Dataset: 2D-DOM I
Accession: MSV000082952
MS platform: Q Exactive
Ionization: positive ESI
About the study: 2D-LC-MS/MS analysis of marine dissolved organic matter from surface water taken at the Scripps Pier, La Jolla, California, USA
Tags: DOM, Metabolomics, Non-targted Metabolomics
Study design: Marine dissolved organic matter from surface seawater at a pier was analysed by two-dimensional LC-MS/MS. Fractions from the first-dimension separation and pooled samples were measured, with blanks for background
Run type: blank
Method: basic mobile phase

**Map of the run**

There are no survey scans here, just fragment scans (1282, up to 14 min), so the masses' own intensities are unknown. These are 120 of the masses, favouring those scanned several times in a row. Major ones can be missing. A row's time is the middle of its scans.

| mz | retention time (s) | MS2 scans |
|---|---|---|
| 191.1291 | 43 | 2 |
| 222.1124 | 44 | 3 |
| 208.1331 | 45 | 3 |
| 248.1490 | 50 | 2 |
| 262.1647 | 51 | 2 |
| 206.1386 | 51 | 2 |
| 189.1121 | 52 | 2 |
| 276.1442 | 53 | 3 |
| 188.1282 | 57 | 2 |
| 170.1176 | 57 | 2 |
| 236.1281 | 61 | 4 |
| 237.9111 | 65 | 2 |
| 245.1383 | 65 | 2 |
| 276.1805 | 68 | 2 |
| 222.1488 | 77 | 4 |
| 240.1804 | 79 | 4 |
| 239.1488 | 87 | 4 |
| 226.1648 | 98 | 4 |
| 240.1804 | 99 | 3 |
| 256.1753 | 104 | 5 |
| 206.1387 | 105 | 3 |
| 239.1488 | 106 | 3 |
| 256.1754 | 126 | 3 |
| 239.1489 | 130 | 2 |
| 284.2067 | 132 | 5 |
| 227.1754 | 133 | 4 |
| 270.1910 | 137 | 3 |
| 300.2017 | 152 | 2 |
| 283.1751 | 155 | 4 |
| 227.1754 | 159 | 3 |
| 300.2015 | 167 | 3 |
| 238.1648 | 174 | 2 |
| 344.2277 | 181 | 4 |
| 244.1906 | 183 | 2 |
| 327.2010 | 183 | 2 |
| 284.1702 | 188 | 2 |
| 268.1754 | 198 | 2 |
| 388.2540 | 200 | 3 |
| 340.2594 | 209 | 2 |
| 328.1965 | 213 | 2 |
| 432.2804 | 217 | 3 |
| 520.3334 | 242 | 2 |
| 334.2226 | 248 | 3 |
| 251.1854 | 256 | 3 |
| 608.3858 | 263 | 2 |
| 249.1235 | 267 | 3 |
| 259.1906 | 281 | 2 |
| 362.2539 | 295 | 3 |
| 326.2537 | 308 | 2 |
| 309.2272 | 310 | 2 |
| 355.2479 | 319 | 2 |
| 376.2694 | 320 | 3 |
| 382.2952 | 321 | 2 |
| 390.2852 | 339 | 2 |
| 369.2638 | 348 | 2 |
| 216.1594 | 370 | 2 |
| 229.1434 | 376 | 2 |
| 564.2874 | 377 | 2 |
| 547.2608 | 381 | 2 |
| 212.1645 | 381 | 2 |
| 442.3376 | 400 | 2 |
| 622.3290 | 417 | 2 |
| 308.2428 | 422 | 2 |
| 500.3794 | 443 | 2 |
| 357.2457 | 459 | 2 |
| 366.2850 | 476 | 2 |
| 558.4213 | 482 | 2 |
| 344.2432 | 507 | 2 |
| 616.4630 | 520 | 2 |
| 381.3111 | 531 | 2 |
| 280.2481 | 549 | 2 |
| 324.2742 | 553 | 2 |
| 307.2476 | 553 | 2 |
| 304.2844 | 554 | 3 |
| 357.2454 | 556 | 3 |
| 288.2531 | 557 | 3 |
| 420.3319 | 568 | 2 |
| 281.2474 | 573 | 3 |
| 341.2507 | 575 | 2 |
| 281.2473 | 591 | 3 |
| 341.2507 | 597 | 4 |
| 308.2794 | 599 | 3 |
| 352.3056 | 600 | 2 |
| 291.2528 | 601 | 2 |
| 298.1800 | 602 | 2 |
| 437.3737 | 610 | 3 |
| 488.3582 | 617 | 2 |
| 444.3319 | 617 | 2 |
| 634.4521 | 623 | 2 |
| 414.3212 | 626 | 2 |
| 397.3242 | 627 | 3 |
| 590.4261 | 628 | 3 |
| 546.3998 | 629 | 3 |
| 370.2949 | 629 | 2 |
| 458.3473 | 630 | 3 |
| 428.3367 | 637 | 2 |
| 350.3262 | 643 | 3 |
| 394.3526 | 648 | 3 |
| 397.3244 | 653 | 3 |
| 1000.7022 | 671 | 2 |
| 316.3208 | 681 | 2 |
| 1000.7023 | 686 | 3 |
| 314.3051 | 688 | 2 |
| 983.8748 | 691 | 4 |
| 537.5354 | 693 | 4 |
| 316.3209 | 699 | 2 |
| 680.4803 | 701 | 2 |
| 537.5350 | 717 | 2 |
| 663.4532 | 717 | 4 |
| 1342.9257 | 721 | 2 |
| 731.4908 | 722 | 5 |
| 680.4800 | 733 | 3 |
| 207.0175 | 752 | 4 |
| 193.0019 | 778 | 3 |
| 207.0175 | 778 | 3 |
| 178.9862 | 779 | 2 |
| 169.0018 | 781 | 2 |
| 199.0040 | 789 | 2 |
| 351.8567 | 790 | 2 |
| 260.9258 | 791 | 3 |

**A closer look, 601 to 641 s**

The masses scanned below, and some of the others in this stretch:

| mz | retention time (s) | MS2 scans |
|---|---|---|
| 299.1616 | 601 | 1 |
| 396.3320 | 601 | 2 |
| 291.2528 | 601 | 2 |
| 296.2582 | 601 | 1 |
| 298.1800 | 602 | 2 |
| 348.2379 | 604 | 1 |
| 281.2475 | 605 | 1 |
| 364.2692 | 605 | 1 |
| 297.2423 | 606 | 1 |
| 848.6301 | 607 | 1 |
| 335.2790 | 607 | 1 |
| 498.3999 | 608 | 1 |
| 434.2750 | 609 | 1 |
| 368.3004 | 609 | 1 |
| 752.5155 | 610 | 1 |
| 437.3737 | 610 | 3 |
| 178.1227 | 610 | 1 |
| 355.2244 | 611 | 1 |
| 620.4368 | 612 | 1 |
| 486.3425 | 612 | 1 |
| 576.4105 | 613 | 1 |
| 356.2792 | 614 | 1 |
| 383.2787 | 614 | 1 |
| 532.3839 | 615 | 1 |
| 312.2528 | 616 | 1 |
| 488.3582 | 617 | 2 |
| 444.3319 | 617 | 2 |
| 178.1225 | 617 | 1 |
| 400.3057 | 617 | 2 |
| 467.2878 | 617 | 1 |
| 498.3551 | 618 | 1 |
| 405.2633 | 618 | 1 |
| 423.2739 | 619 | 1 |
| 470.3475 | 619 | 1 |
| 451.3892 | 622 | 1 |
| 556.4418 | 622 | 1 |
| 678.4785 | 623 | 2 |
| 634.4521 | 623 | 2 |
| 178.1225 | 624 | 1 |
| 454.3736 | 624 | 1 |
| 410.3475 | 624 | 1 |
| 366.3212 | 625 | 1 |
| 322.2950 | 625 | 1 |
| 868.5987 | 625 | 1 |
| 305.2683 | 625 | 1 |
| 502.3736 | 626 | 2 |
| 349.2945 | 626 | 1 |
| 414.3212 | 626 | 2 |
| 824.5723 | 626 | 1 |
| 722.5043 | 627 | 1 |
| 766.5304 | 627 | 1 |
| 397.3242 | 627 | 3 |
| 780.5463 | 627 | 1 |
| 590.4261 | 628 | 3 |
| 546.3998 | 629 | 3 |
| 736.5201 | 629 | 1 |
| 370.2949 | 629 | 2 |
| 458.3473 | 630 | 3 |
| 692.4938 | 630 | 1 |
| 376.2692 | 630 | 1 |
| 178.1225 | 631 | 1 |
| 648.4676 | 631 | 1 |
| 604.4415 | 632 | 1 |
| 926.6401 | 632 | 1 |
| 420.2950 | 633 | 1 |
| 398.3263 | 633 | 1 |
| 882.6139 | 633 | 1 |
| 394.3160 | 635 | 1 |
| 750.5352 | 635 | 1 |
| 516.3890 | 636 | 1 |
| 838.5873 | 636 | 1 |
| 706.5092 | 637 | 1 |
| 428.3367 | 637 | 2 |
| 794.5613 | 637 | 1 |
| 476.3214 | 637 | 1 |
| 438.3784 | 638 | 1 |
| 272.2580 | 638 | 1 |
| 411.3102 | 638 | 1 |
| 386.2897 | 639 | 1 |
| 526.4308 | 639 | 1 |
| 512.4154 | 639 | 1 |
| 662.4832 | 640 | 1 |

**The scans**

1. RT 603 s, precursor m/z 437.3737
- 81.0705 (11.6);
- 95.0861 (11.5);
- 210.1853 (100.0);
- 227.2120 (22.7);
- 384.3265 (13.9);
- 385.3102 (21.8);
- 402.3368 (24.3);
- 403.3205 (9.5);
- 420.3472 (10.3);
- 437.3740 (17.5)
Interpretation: Ion formula C26H49N2O3+; adduct and structure open. (p = 0.93).
Assigned peaks:
- m/z 81.0705 C6H9+
- m/z 95.0861 C7H11+
- m/z 210.1853 C13H24NO+
- m/z 227.2120 C13H27N2O+
- m/z 384.3265 C26H42NO+ (2 H2O + NH3 lost)
- m/z 402.3368 C26H44NO2+ (H2O + NH3 lost)
- m/z 420.3472 C26H46NO3+ (NH3 lost)
- m/z 437.3740 C26H49N2O3+ (precursor)

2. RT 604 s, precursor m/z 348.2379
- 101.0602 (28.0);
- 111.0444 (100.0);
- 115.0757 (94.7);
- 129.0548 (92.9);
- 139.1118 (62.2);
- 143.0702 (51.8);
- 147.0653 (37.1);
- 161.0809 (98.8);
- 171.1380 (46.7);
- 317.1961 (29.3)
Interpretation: C17H34NO6+; most likely C17H30O6 as [M+NH4]+. No structure assigned. (p = 0.99).
Assigned peaks:
- m/z 101.0602 C5H9O2+
- m/z 111.0444 C6H7O2+
- m/z 115.0757 C6H11O2+
- m/z 129.0548 C6H9O3+
- m/z 139.1118 C9H15O+
- m/z 143.0702 C7H11O3+
- m/z 147.0653 C6H11O4+
- m/z 161.0809 C7H13O4+
- m/z 171.1380 C10H19O2+
- m/z 317.1961 C16H29O6+ (CH5N lost)

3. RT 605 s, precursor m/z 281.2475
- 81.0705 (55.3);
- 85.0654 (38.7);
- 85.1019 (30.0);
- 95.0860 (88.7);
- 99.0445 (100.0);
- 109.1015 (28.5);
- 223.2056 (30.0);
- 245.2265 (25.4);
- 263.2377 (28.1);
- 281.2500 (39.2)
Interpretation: Ion formula C18H33O2+; adduct and structure open. (p = 1.00). Class: Fatty Acyls.
Assigned peaks:
- m/z 81.0705 C6H9+
- m/z 85.0654 C5H9O+
- m/z 85.1019 C6H13+
- m/z 95.0860 C7H11+
- m/z 99.0445 C5H7O2+
- m/z 109.1015 C8H13+
- m/z 223.2056 C15H27O+ (C3H6O lost)
- m/z 245.2265 C18H29+ (2 H2O lost)
- m/z 263.2377 C18H31O+ (H2O lost)
- m/z 281.2500 C18H33O2+ (precursor)

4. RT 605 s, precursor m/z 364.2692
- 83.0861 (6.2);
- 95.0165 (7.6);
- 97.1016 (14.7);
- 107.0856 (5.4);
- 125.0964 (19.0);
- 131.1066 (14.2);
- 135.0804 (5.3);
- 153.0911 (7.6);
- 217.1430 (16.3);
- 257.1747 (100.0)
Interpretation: Tentative composition C18H38NO6+. This ion alone may not settle the call. Some main peaks are unassigned, so the spectrum may be mixed.

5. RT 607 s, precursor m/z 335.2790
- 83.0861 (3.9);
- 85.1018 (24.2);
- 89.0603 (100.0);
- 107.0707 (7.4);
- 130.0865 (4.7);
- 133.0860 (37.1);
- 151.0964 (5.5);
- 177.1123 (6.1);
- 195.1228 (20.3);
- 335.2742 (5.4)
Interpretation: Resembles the [M+H]+ spectrum of Tetraethyleneglycol monobutyl ether (CCCCOCCOCCOCCOCCO, m/z 251.1853); the precursor differs by +C6H12. That gives C18H38O5 ([M+H]+). The scaffold is a hypothesis.
Assigned peaks:
- m/z 83.0861 C6H11+
- m/z 107.0707 C4H11O3+
- m/z 151.0964 C6H15O4+
- m/z 195.1228 C8H19O5+

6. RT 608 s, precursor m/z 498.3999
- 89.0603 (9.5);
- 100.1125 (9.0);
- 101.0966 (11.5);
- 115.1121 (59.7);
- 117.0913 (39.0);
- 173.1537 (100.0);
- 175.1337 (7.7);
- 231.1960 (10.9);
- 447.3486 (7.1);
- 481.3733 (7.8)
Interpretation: C25H56NO8+; most likely C25H52O8 as [M+NH4]+. No structure assigned. (p = 0.96). Class: Organooxygen compounds.
Assigned peaks:
- m/z 89.0603 C4H9O2+
- m/z 101.0966 C6H13O+
- m/z 115.1121 C7H15O+
- m/z 117.0913 C6H13O2+
- m/z 173.1537 C10H21O2+
- m/z 175.1337 C9H19O3+
- m/z 231.1960 C13H27O3+
- m/z 481.3733 C25H53O8+ (NH3 lost)

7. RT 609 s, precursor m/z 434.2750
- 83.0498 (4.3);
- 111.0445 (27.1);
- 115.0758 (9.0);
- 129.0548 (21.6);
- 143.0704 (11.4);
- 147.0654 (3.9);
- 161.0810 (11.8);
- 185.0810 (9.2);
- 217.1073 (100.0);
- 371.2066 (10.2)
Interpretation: Tentative composition C21H40NO8+. (p = 0.81).
Assigned peaks:
- m/z 83.0498 C5H7O+
- m/z 111.0445 C6H7O2+
- m/z 115.0758 C6H11O2+
- m/z 129.0548 C6H9O3+
- m/z 143.0704 C7H11O3+
- m/z 161.0810 C7H13O4+
- m/z 185.0810 C9H13O4+
- m/z 217.1073 C10H17O5+
- m/z 371.2066 C19H31O7+

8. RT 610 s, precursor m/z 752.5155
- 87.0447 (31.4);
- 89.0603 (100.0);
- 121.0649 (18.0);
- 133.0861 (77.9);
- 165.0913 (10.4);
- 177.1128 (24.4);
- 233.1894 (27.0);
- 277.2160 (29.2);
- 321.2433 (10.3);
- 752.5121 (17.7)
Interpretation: [M+NH4]+ of C38H70O13; best candidate, uncertain: CC(C)(C)CC(C)(C)c1ccc(OCCOCCOCCOCCOCCOCCOCCOCCOCCOCCOCCOCCO)cc1. (p = 0.58). Class: Benzene and substituted derivatives.
Assigned peaks:
- m/z 87.0447 C4H7O2+
- m/z 89.0603 C4H9O2+
- m/z 121.0649 C8H9O+
- m/z 133.0861 C6H13O3+
- m/z 165.0913 C10H13O2+
- m/z 177.1128 C8H17O4+
- m/z 277.2160 C18H29O2+
- m/z 321.2433 C20H33O3+
- m/z 752.5121 C38H74NO13+ (precursor)
Candidates for C38H70O13 [M+NH4]+, with the chance of each:
- CC(C)(C)CC(C)(C)c1ccc(OCCOCCOCCOCCOCCOCCOCCOCCOCCOCCOCCOCCO)cc1 (0.58)
- CCCCCCCCc1ccc(OCCOCCOCCOCCOCCOCCOCCOCCOCCOCCOCCOCCO)cc1 (0.08)
- none of these (0.34)

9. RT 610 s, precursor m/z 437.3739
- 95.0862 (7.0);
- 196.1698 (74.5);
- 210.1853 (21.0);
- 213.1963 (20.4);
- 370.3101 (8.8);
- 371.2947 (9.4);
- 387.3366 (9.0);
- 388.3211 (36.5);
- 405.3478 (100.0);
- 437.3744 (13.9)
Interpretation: Ion formula C26H49N2O3+; adduct and structure open. (p = 0.97).
Assigned peaks:
- m/z 95.0862 C7H11+
- m/z 196.1698 C12H22NO+
- m/z 210.1853 C13H24NO+
- m/z 213.1963 C12H25N2O+
- m/z 388.3211 C25H42NO2+
- m/z 405.3478 C25H45N2O2+ (CH4O lost)
- m/z 437.3744 C26H49N2O3+ (precursor)

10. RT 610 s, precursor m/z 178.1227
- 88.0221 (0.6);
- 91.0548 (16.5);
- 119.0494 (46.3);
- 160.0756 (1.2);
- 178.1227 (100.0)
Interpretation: Ion formula C11H16NO+; adduct and structure open. (p = 0.99).
Assigned peaks:
- m/z 91.0548 C7H7+ (C4H9NO lost)
- m/z 119.0494 C8H7O+ (C3H9N lost)
- m/z 178.1227 C11H16NO+ (precursor)
Candidates for C11H16NO [M]+, with the chance of each:
- trimethyl(phenacyl)azanium, C[N+](C)(C)CC(=O)c1ccccc1 (0.19)
- [(E)-2-(4-hydroxyphenyl)ethenyl]-trimethylazanium, C[N+](C)(C)C=Cc1ccc(O)cc1 (0.06)
- trimethyl-(4-methylbenzoyl)azanium, Cc1ccc(C(=O)[N+](C)(C)C)cc1 (0.06)
- (2-formylphenyl)methyl-trimethylazanium, C[N+](C)(C)Cc1ccccc1C=O (0.04)
- none of these (0.65)

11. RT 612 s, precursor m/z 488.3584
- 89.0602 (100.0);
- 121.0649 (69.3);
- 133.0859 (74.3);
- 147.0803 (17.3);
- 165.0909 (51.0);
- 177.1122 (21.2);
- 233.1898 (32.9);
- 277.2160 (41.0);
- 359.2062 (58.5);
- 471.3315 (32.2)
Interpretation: Likely CC(C)(C)CC(C)(C)c1ccc(OCCOCCOCCOCCOCCOCCO)cc1 (C26H46O7, [M+NH4]+). (p = 0.78).
Assigned peaks:
- m/z 121.0649 C8H9O+
- m/z 147.0803 C10H11O+
- m/z 165.0909 C10H13O2+
- m/z 233.1898 C16H25O+ from *CCOc1ccc(C(C)(C)CC(C)(C)C)cc1
- m/z 359.2062 C18H31O7+ from *c1ccc(OCCOCCOCCOCCOCCOCCO)cc1
- m/z 471.3315 C26H47O7+ (NH3 lost)
Candidates for C26H46O7 [M+NH4]+, with the chance of each:
- CC(C)(C)CC(C)(C)c1ccc(OCCOCCOCCOCCOCCOCCO)cc1 (0.78)
- none of these (0.22)

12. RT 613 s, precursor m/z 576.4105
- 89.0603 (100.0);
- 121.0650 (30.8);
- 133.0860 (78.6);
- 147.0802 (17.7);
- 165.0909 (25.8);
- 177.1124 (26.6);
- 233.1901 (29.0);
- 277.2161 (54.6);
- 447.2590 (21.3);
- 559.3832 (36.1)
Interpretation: [M+NH4]+ of C30H54O9; best candidate, uncertain: Anapoe-X-114, CC(C)(C)CC(C)(C)c1ccc(OCCOCCOCCOCCOCCOCCOCCOCCO)cc1. (p = 0.53).
Assigned peaks:
- m/z 89.0603 C4H9O2+
- m/z 121.0650 C8H9O+
- m/z 133.0860 C6H13O3+
- m/z 147.0802 C10H11O+
- m/z 165.0909 C10H13O2+
- m/z 177.1124 C8H17O4+
- m/z 233.1901 C16H25O+
- m/z 277.2161 C18H29O2+
- m/z 447.2590 C22H39O9+
Candidates for C30H54O9 [M+NH4]+, with the chance of each:
- Anapoe-X-114, CC(C)(C)CC(C)(C)c1ccc(OCCOCCOCCOCCOCCOCCOCCOCCO)cc1 (0.53)
- CCCCCCCCc1ccc(OCCOCCOCCOCCOCCOCCOCCOCCO)cc1 (0.11)
- none of these (0.36)

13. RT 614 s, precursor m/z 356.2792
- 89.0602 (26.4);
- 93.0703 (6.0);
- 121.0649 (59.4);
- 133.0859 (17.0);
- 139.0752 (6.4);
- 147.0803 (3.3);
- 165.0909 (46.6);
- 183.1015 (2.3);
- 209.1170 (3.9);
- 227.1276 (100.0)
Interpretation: [M+NH4]+ of C20H34O4; best candidate, uncertain: CC(C)(C)CC(C)(C)c1ccc(OCCOCCOCCO)cc1. (p = 0.64). Class: Benzene and substituted derivatives.
Assigned peaks:
- m/z 93.0703 C7H9+
- m/z 121.0649 C8H9O+
- m/z 139.0752 C8H11O2+
- m/z 165.0909 C10H13O2+
- m/z 227.1276 C12H19O4+
Candidates for C20H34O4 [M+NH4]+, with the chance of each:
- CC(C)(C)CC(C)(C)c1ccc(OCCOCCOCCO)cc1 (0.64)
- CCCCCC(C)(C)c1ccc(OCCOCCOCCO)cc1 (0.06)
- none of these (0.30)

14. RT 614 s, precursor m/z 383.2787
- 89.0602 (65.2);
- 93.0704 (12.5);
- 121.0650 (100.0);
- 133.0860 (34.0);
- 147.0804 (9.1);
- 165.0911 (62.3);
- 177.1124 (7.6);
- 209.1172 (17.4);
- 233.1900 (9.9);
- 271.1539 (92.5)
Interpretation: Likely Triton X-45(n=4), CC(C)(C)CC(C)(C)c1ccc(OCCOCCOCCOCCO)cc1 (C22H38O5, [M+H]+). (p = 0.76). Class: Benzene and substituted derivatives.
Assigned peaks:
- m/z 93.0704 C7H9+
- m/z 121.0650 C8H9O+
- m/z 147.0804 C10H11O+
- m/z 165.0911 C10H13O2+
- m/z 209.1172 C12H17O3+
- m/z 233.1900 C16H25O+ from *CCOc1ccc(C(C)(C)CC(C)(C)C)cc1
- m/z 271.1539 C14H23O5+ from *c1ccc(OCCOCCOCCOCCO)cc1
Candidates for C22H38O5 [M+H]+, with the chance of each:
- Triton X-45(n=4), CC(C)(C)CC(C)(C)c1ccc(OCCOCCOCCOCCO)cc1 (0.76)
- none of these (0.24)

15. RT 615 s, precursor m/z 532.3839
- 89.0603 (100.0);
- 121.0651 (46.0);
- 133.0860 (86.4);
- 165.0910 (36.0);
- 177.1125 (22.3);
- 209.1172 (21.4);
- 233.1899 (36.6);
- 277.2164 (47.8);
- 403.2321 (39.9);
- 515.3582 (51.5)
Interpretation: Likely CC(C)(C)CC(C)(C)c1ccc(OCCOCCOCCOCCOCCOCCOCCO)cc1 (C28H50O8, [M+NH4]+). (p = 0.78). Class: Benzene and substituted derivatives.
Assigned peaks:
- m/z 121.0651 C8H9O+
- m/z 165.0910 C10H13O2+
- m/z 209.1172 C12H17O3+
- m/z 233.1899 C16H25O+ from *CCOc1ccc(C(C)(C)CC(C)(C)C)cc1
- m/z 277.2164 C18H29O2+ from *CCOCCOc1ccc(C(C)(C)CC(C)(C)C)cc1
- m/z 515.3582 C28H51O8+ (NH3 lost)
Candidates for C28H50O8 [M+NH4]+, with the chance of each:
- CC(C)(C)CC(C)(C)c1ccc(OCCOCCOCCOCCOCCOCCOCCO)cc1 (0.78)
- none of these (0.22)

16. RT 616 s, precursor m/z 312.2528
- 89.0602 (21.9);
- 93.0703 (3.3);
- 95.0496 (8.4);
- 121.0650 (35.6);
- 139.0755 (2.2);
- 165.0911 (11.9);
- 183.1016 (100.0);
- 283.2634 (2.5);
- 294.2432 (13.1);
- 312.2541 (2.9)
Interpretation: Likely NP-40, CC(C)(C)CC(C)(C)c1ccc(OCCOCCO)cc1 (C18H30O3, [M+NH4]+). (p = 0.74).
Assigned peaks:
- m/z 95.0496 C6H7O+
- m/z 121.0650 C8H9O+
- m/z 165.0911 C10H13O2+
- m/z 183.1016 C10H15O3+ from *c1ccc(OCCOCCO)cc1
- m/z 294.2432 C18H32NO2+ (H2O lost)
- m/z 312.2541 C18H34NO3+ (precursor)
Candidates for C18H30O3 [M+NH4]+, with the chance of each:
- NP-40, CC(C)(C)CC(C)(C)c1ccc(OCCOCCO)cc1 (0.74)
- none of these (0.26)

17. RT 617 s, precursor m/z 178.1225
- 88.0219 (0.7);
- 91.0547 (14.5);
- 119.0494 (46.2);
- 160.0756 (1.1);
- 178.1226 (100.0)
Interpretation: Ion formula C11H16NO+; adduct and structure open. (p = 0.99).
Assigned peaks:
- m/z 91.0547 C7H7+ (C4H9NO lost)
- m/z 119.0494 C8H7O+ (C3H9N lost)
- m/z 178.1226 C11H16NO+ (precursor)
Candidates for C11H16NO [M]+, with the chance of each:
- trimethyl(phenacyl)azanium, C[N+](C)(C)CC(=O)c1ccccc1 (0.19)
- [(E)-2-(4-hydroxyphenyl)ethenyl]-trimethylazanium, C[N+](C)(C)C=Cc1ccc(O)cc1 (0.06)
- trimethyl-(4-methylbenzoyl)azanium, Cc1ccc(C(=O)[N+](C)(C)C)cc1 (0.06)
- (2-formylphenyl)methyl-trimethylazanium, C[N+](C)(C)Cc1ccccc1C=O (0.04)
- none of these (0.65)

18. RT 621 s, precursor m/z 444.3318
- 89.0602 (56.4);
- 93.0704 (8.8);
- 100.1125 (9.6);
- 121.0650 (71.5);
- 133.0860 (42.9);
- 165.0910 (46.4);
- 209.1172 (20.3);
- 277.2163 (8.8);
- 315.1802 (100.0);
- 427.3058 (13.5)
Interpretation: Ion formula C24H46NO6+; adduct and structure open. (p = 1.00).
Assigned peaks:
- m/z 93.0704 C7H9+
- m/z 121.0650 C8H9O+
- m/z 165.0910 C10H13O2+
- m/z 209.1172 C12H17O3+
- m/z 315.1802 C16H27O6+
- m/z 427.3058 C24H43O6+ (NH3 lost)

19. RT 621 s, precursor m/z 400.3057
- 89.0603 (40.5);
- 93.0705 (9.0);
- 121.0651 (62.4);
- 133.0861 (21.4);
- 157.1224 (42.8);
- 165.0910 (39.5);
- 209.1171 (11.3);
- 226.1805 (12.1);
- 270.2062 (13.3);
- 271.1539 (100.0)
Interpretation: Comes out with scan 14, and the two masses fit one molecule, C22H38O5, as [M+H]+ there and [M+NH4]+ here. So this ion is probably C22H42NO5+.
Assigned peaks:
- m/z 93.0705 C7H9+
- m/z 121.0651 C8H9O+
- m/z 157.1224 C9H17O2+
- m/z 165.0910 C10H13O2+
- m/z 209.1171 C12H17O3+
- m/z 226.1805 C13H24NO2+
- m/z 270.2062 C15H28NO3+
- m/z 271.1539 C14H23O5+

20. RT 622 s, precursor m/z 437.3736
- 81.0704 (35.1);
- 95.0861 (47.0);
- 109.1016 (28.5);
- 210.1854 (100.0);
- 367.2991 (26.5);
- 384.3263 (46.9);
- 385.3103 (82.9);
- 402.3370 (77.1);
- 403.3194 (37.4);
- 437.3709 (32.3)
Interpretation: Ion formula C26H49N2O3+; adduct and structure open. (p = 0.93).
Assigned peaks:
- m/z 81.0704 C6H9+
- m/z 95.0861 C7H11+
- m/z 109.1016 C8H13+
- m/z 210.1854 C13H24NO+
- m/z 384.3263 C26H42NO+ (2 H2O + NH3 lost)
- m/z 402.3370 C26H44NO2+ (H2O + NH3 lost)
- m/z 437.3709 C26H49N2O3+ (precursor)

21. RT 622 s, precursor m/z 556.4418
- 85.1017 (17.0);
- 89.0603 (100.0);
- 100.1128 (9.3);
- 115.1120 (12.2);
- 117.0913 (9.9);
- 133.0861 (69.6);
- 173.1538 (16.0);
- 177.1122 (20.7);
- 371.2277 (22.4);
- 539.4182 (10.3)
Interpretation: Ion formula C28H62NO9+; adduct and structure open. (p = 1.00). Class: Organooxygen compounds.
Assigned peaks:
- m/z 85.1017 C6H13+
- m/z 89.0603 C4H9O2+
- m/z 115.1120 C7H15O+
- m/z 117.0913 C6H13O2+
- m/z 133.0861 C6H13O3+
- m/z 173.1538 C10H21O2+
- m/z 177.1122 C8H17O4+
- m/z 371.2277 C16H35O9+
- m/z 539.4182 C28H59O9+ (NH3 lost)

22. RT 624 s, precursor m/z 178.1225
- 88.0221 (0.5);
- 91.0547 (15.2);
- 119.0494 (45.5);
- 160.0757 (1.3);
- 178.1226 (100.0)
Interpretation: Ion formula C11H16NO+; adduct and structure open. (p = 0.99).
Assigned peaks:
- m/z 91.0547 C7H7+ (C4H9NO lost)
- m/z 119.0494 C8H7O+ (C3H9N lost)
- m/z 178.1226 C11H16NO+ (precursor)
Candidates for C11H16NO [M]+, with the chance of each:
- trimethyl(phenacyl)azanium, C[N+](C)(C)CC(=O)c1ccccc1 (0.19)
- [(E)-2-(4-hydroxyphenyl)ethenyl]-trimethylazanium, C[N+](C)(C)C=Cc1ccc(O)cc1 (0.06)
- trimethyl-(4-methylbenzoyl)azanium, Cc1ccc(C(=O)[N+](C)(C)C)cc1 (0.06)
- (2-formylphenyl)methyl-trimethylazanium, C[N+](C)(C)Cc1ccccc1C=O (0.04)
- none of these (0.65)

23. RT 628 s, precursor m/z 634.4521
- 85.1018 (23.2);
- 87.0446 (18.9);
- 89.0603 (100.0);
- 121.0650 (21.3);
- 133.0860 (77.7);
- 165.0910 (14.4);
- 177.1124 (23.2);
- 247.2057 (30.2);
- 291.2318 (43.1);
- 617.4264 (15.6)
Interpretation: [M+NH4]+, C33H60O10, C(COCCOCCOCCOCCOCCOc1ccc(CCCCCCCCC)cc1)OCCOCCOCCO, Nonoxynol-9 [level 2]. Class: Phenol ethers.
Assigned peaks:
- m/z 85.1018 C6H13+ from *CCCCCC
- m/z 87.0446 C4H7O2+
- m/z 89.0603 C4H9O2+ from *CCOCCO
- m/z 121.0650 C8H9O+
- m/z 133.0860 C6H13O3+ from *CCOCCOCCO
- m/z 165.0910 C10H13O2+
- m/z 177.1124 C8H17O4+ from *CCOCCOCCOCCO
- m/z 247.2057 C17H27O+ from *CCOc1ccc(CCCCCCCCC)cc1
- m/z 291.2318 C19H31O2+ from *CCOCCOc1ccc(CCCCCCCCC)cc1
- m/z 617.4264 C33H61O10+ (NH3 lost)

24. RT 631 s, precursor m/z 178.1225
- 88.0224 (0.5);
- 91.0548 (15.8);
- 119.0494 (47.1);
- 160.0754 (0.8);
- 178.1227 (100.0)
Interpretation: Ion formula C11H16NO+; adduct and structure open. (p = 0.99).
Assigned peaks:
- m/z 91.0548 C7H7+ (C4H9NO lost)
- m/z 119.0494 C8H7O+ (C3H9N lost)
- m/z 178.1227 C11H16NO+ (precursor)
Candidates for C11H16NO [M]+, with the chance of each:
- trimethyl(phenacyl)azanium, C[N+](C)(C)CC(=O)c1ccccc1 (0.19)
- [(E)-2-(4-hydroxyphenyl)ethenyl]-trimethylazanium, C[N+](C)(C)C=Cc1ccc(O)cc1 (0.06)
- trimethyl-(4-methylbenzoyl)azanium, Cc1ccc(C(=O)[N+](C)(C)C)cc1 (0.06)
- (2-formylphenyl)methyl-trimethylazanium, C[N+](C)(C)Cc1ccccc1C=O (0.04)
- none of these (0.65)

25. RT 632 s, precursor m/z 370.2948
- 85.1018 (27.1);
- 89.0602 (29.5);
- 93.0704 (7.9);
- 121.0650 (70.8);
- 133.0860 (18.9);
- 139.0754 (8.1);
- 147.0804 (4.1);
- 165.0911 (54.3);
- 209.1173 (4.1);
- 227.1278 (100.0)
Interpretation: C21H40NO4+; most likely C21H36O4 as [M+NH4]+. No structure assigned. (p = 0.99). Class: Phenol ethers.
Assigned peaks:
- m/z 85.1018 C6H13+
- m/z 93.0704 C7H9+
- m/z 121.0650 C8H9O+
- m/z 139.0754 C8H11O2+
- m/z 147.0804 C10H11O+
- m/z 165.0911 C10H13O2+
- m/z 227.1278 C12H19O4+
Candidates for C21H36O4 [M+NH4]+, with the chance of each:
- CCCCCCC(C)(C)c1ccc(OCCOCCOCCO)cc1 (0.29)
- none of these (0.71)

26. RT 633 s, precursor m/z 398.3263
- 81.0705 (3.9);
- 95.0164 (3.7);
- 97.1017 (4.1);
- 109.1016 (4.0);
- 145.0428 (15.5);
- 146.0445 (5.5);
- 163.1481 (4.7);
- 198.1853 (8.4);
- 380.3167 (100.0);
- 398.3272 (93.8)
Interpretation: Tentative composition C23H44NO4+. (p = 0.89).
Assigned peaks:
- m/z 97.1017 C7H13+
- m/z 109.1016 C8H13+
- m/z 163.1481 C12H19+
- m/z 198.1853 C12H24NO+
- m/z 380.3167 C23H42NO3+ (H2O lost)
- m/z 398.3272 C23H44NO4+ (precursor)

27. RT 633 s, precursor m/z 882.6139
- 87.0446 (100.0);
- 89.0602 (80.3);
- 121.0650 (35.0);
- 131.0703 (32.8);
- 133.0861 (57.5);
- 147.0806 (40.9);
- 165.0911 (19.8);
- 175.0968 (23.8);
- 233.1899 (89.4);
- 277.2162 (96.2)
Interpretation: Tentative composition C45H88NO15+. (p = 0.51).
Assigned peaks:
- m/z 87.0446 C4H7O2+
- m/z 89.0602 C4H9O2+
- m/z 121.0650 C8H9O+
- m/z 131.0703 C6H11O3+
- m/z 133.0861 C6H13O3+
- m/z 147.0806 C10H11O+
- m/z 165.0911 C10H13O2+
- m/z 175.0968 C8H15O4+
- m/z 233.1899 C16H25O+
- m/z 277.2162 C18H29O2+

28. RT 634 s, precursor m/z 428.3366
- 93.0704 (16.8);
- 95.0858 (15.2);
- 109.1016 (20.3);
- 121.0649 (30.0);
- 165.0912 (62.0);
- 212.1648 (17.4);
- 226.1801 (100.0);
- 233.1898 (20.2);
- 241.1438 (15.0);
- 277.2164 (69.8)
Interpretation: Tentative composition C24H46NO5+. (p = 0.82).
Assigned peaks:
- m/z 93.0704 C7H9+
- m/z 95.0858 C7H11+
- m/z 109.1016 C8H13+
- m/z 121.0649 C8H9O+
- m/z 165.0912 C10H13O2+
- m/z 212.1648 C12H22NO2+
- m/z 226.1801 C13H24NO2+
- m/z 233.1898 C16H25O+
- m/z 241.1438 C13H21O4+

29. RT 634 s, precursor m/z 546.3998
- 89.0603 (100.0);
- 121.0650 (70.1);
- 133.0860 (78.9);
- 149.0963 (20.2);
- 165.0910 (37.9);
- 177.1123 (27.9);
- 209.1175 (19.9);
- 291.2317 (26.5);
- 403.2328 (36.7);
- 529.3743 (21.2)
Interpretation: Ion formula C29H56NO8+; adduct and structure open. (p = 1.00).
Assigned peaks:
- m/z 121.0650 C8H9O+
- m/z 149.0963 C10H13O+
- m/z 165.0910 C10H13O2+
- m/z 209.1175 C12H17O3+
- m/z 291.2317 C19H31O2+
- m/z 403.2328 C20H35O8+
- m/z 529.3743 C29H53O8+ (NH3 lost)

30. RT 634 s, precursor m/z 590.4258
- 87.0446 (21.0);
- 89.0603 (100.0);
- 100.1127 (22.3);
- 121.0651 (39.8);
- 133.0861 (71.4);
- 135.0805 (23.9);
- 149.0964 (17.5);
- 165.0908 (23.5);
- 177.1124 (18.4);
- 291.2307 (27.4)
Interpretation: Ion formula C31H60NO9+; adduct and structure open. (p = 1.00). Class: Phenol ethers.
Assigned peaks:
- m/z 87.0446 C4H7O2+
- m/z 121.0651 C8H9O+
- m/z 135.0805 C9H11O+
- m/z 149.0964 C10H13O+
- m/z 165.0908 C10H13O2+

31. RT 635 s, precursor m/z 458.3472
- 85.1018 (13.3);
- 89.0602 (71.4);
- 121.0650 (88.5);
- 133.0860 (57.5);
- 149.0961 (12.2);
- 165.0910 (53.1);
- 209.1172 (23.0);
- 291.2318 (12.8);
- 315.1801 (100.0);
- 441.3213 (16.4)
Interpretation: Ion formula C25H48NO6+; adduct and structure open. (p = 1.00). Class: Benzene and substituted derivatives.
Assigned peaks:
- m/z 85.1018 C6H13+
- m/z 121.0650 C8H9O+
- m/z 149.0961 C10H13O+
- m/z 165.0910 C10H13O2+
- m/z 209.1172 C12H17O3+
- m/z 315.1801 C16H27O6+
- m/z 441.3213 C25H45O6+ (NH3 lost)

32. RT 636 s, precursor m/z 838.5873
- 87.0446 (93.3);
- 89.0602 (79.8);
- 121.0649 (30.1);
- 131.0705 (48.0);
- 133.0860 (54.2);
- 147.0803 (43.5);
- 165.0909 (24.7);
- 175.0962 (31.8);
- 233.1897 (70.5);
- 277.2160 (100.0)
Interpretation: Tentative composition C43H84NO14+. (p = 0.67).
Assigned peaks:
- m/z 87.0446 C4H7O2+
- m/z 89.0602 C4H9O2+
- m/z 121.0649 C8H9O+
- m/z 131.0705 C6H11O3+
- m/z 133.0860 C6H13O3+
- m/z 147.0803 C10H11O+
- m/z 165.0909 C10H13O2+
- m/z 175.0962 C8H15O4+
- m/z 233.1897 C16H25O+
- m/z 277.2160 C18H29O2+

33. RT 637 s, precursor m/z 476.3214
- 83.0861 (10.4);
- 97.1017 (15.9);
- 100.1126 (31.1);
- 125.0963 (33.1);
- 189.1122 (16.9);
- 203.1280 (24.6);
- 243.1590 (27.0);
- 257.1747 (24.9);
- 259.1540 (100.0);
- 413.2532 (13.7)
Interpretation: Ion formula C24H46NO8+; adduct and structure open. (p = 0.97).
Assigned peaks:
- m/z 83.0861 C6H11+
- m/z 97.1017 C7H13+
- m/z 125.0963 C8H13O+
- m/z 189.1122 C9H17O4+
- m/z 203.1280 C10H19O4+
- m/z 243.1590 C13H23O4+
- m/z 257.1747 C14H25O4+
- m/z 259.1540 C13H23O5+
- m/z 413.2532 C22H37O7+

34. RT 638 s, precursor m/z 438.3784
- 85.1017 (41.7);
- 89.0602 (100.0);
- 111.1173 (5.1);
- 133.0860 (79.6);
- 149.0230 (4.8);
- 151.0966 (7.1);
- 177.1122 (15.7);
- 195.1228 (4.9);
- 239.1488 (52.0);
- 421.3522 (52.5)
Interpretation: C23H52NO6+; most likely C23H48O6 as [M+NH4]+. No structure assigned. (p = 0.98). Class: Organooxygen compounds.
Assigned peaks:
- m/z 85.1017 C6H13+
- m/z 111.1173 C8H15+
- m/z 151.0966 C6H15O4+
- m/z 195.1228 C8H19O5+
- m/z 239.1488 C10H23O6+
- m/z 421.3522 C23H49O6+ (NH3 lost)

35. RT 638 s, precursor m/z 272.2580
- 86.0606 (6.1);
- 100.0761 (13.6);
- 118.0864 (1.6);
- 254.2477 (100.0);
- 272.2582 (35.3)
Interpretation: C16H34NO2+; most likely C16H33NO2 as [M+H]+. No structure assigned. (p = 0.81).
Assigned peaks:
- m/z 86.0606 C4H8NO+
- m/z 100.0761 C5H10NO+
- m/z 254.2477 C16H32NO+ (H2O lost)
- m/z 272.2582 C16H34NO2+ (precursor)
Candidates for C16H33NO2 [M+H]+, with the chance of each:
- CCCCCCCCCCCCN1CCOC(O)C1 (in silico) (0.11)
- none of these (0.89)

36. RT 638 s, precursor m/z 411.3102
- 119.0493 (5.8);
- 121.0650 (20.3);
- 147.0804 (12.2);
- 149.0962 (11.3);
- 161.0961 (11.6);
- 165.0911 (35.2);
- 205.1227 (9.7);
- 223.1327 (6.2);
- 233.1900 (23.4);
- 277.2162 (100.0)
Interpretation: C24H43O5+; most likely C24H42O5 as [M+H]+. No structure assigned. (p = 0.83).
Assigned peaks:
- m/z 119.0493 C8H7O+
- m/z 121.0650 C8H9O+
- m/z 147.0804 C10H11O+
- m/z 149.0962 C10H13O+
- m/z 161.0961 C11H13O+
- m/z 165.0911 C10H13O2+
- m/z 205.1227 C13H17O2+
- m/z 223.1327 C13H19O3+
- m/z 233.1900 C16H25O+
- m/z 277.2162 C18H29O2+

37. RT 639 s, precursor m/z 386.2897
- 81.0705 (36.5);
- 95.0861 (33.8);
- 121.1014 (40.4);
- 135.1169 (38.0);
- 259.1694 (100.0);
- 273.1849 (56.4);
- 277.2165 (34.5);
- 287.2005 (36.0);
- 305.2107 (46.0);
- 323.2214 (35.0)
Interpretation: C21H40NO5+; most likely C21H36O5 as [M+NH4]+. No structure assigned. (p = 0.77).
Assigned peaks:
- m/z 81.0705 C6H9+
- m/z 95.0861 C7H11+
- m/z 121.1014 C9H13+
- m/z 135.1169 C10H15+
- m/z 273.1849 C18H25O2+
- m/z 277.2165 C18H29O2+
- m/z 287.2005 C19H27O2+

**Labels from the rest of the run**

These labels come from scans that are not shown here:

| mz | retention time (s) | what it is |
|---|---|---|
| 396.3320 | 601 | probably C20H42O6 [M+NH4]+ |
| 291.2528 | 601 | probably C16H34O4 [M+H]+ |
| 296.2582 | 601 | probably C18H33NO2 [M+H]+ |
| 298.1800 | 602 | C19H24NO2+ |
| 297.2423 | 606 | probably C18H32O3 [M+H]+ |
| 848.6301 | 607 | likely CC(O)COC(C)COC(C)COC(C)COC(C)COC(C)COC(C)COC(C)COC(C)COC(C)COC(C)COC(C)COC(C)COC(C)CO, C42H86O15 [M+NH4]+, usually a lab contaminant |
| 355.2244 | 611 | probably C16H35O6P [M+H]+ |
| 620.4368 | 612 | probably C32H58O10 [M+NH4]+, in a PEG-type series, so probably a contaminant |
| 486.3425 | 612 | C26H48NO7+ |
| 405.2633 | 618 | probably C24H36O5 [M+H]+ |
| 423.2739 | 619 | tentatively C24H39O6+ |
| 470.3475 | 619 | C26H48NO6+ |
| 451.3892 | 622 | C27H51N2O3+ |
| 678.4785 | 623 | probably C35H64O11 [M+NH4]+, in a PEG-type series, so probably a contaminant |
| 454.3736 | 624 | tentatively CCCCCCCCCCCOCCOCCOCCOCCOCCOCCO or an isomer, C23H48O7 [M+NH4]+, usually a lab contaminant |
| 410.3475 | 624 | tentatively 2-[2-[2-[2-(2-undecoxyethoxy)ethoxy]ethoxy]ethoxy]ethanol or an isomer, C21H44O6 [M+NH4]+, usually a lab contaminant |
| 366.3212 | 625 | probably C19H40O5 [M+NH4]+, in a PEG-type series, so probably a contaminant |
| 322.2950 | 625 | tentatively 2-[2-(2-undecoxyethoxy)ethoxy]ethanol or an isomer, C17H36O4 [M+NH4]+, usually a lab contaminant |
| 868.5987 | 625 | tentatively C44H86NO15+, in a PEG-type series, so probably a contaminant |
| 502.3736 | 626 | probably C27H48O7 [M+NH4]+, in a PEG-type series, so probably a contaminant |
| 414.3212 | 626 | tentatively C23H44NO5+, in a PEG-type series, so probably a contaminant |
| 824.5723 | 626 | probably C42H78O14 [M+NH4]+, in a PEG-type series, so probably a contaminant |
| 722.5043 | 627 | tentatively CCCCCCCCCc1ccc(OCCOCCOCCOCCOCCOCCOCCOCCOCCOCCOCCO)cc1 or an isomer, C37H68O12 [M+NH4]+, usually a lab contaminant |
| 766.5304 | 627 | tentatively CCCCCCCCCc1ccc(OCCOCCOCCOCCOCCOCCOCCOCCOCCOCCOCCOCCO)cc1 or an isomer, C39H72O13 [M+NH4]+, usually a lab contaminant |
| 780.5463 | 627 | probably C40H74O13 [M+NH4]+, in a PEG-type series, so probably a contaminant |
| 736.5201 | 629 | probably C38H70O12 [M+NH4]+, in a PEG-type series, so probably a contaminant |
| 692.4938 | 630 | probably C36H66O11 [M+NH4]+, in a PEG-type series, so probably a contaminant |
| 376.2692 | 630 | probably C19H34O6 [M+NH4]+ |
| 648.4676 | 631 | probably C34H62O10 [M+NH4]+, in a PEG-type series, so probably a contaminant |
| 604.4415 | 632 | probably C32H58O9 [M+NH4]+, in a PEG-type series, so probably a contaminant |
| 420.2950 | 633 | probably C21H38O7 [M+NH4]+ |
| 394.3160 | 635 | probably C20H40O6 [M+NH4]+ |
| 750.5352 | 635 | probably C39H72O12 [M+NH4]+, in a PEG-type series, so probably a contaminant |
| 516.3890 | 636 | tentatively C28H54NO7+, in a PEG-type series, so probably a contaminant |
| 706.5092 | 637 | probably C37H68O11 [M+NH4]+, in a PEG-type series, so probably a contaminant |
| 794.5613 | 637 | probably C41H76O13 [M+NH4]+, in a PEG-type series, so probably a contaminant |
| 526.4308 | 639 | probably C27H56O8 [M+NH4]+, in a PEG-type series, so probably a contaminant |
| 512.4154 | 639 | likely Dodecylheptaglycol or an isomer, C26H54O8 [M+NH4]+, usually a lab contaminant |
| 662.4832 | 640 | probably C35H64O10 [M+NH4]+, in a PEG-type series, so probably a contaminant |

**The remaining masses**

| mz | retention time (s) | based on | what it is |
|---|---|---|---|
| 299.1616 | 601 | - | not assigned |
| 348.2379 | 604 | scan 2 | probably C17H30O6 [M+NH4]+ |
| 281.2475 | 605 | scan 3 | C18H33O2+ |
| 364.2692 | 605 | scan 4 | tentatively C18H38NO6+ (the spectrum may be mixed) |
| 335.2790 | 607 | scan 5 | probably C18H38O5 [M+H]+ |
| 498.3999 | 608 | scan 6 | probably C25H52O8 [M+NH4]+, in a PEG-type series, so probably a contaminant |
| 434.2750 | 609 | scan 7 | tentatively C21H40NO8+ |
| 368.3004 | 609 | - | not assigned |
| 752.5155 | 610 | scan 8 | tentatively CC(C)(C)CC(C)(C)c1ccc(OCCOCCOCCOCCOCCOCCOCCOCCOCCOCCOCCOCCO)cc1, C38H70O13 [M+NH4]+, usually a lab contaminant |
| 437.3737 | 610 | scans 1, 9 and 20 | C26H49N2O3+ |
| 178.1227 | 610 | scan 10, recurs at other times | C11H16NO+ (perhaps background, or a peak's tail) |
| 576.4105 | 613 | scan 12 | tentatively Anapoe-X-114, C30H54O9 [M+NH4]+, usually a lab contaminant |
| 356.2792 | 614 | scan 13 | tentatively CC(C)(C)CC(C)(C)c1ccc(OCCOCCOCCO)cc1, C20H34O4 [M+NH4]+, usually a lab contaminant |
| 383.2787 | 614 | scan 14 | likely Triton X-45(n=4), C22H38O5 [M+H]+, usually a lab contaminant |
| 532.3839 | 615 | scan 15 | likely CC(C)(C)CC(C)(C)c1ccc(OCCOCCOCCOCCOCCOCCOCCO)cc1, C28H50O8 [M+NH4]+, usually a lab contaminant |
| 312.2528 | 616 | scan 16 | likely NP-40, C18H30O3 [M+NH4]+, usually a lab contaminant |
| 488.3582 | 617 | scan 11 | likely CC(C)(C)CC(C)(C)c1ccc(OCCOCCOCCOCCOCCOCCO)cc1, C26H46O7 [M+NH4]+, usually a lab contaminant |
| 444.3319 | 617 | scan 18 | C24H46NO6+, in a PEG-type series, so probably a contaminant |
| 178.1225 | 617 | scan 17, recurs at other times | C11H16NO+ (perhaps background, or a peak's tail) |
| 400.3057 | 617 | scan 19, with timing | probably [M+NH4]+ of the molecule that gives 383.2787 (likely Triton X-45(n=4)), usually a lab contaminant |
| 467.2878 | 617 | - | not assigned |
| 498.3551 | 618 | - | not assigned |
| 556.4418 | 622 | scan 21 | C28H62NO9+, in a PEG-type series, so probably a contaminant |
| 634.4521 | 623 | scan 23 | putatively Nonoxynol-9, C33H60O10 [M+NH4]+, usually a lab contaminant |
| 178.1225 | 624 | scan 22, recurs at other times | C11H16NO+ (perhaps background, or a peak's tail) |
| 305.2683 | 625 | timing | probably [M+H]+ of the molecule that gives 322.2950 (tentatively 2-[2-(2-undecoxyethoxy)ethoxy]ethanol or an isomer), usually a lab contaminant |
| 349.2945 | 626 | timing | probably [M+H]+ of the molecule that gives 366.3212 (C19H40O5), in a PEG-type series, so probably a contaminant |
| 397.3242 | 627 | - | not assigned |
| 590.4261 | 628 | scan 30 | C31H60NO9+, in a PEG-type series, so probably a contaminant |
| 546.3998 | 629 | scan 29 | C29H56NO8+, in a PEG-type series, so probably a contaminant |
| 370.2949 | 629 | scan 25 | probably C21H36O4 [M+NH4]+, in a PEG-type series, so probably a contaminant |
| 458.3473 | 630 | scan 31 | C25H48NO6+, in a PEG-type series, so probably a contaminant |
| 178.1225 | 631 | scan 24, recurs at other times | C11H16NO+ (perhaps background, or a peak's tail) |
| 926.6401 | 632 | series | likely a PEG-type polymer or detergent, in a series 44.026 Da apart in neutral mass |
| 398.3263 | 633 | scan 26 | tentatively C23H44NO4+ |
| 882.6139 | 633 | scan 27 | tentatively C45H88NO15+, in a PEG-type series, so probably a contaminant |
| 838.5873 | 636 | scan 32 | tentatively C43H84NO14+, in a PEG-type series, so probably a contaminant |
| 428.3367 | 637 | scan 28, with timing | probably [M+NH4]+ of the molecule that gives 411.3102 (C24H42O5) |
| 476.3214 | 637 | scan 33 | C24H46NO8+ |
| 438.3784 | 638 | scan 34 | probably C23H48O6 [M+NH4]+, in a PEG-type series, so probably a contaminant |
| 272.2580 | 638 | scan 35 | probably C16H33NO2 [M+H]+ |
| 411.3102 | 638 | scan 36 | probably C24H42O5 [M+H]+ |
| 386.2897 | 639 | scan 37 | probably C21H36O5 [M+NH4]+ |

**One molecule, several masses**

- At 614 s, 2 masses probably come from one molecule, likely Triton X-45(n=4) (C22H38O5), usually a lab contaminant: 383.2787 [M+H]+ and 400.3057 [M+NH4]+.
- At 625 s, 2 masses probably come from one molecule, C19H40O5, in a PEG-type series, so probably a contaminant: 366.3212 [M+NH4]+ and 349.2945 [M+H]+.
- At 625 s, 2 masses probably come from one molecule, tentatively 2-[2-(2-undecoxyethoxy)ethoxy]ethanol or an isomer (C17H36O4), usually a lab contaminant: 322.2950 [M+NH4]+ and 305.2683 [M+H]+.
- At 638 s, 2 masses probably come from one molecule, C24H42O5: 411.3102 [M+H]+ and 428.3367 [M+NH4]+.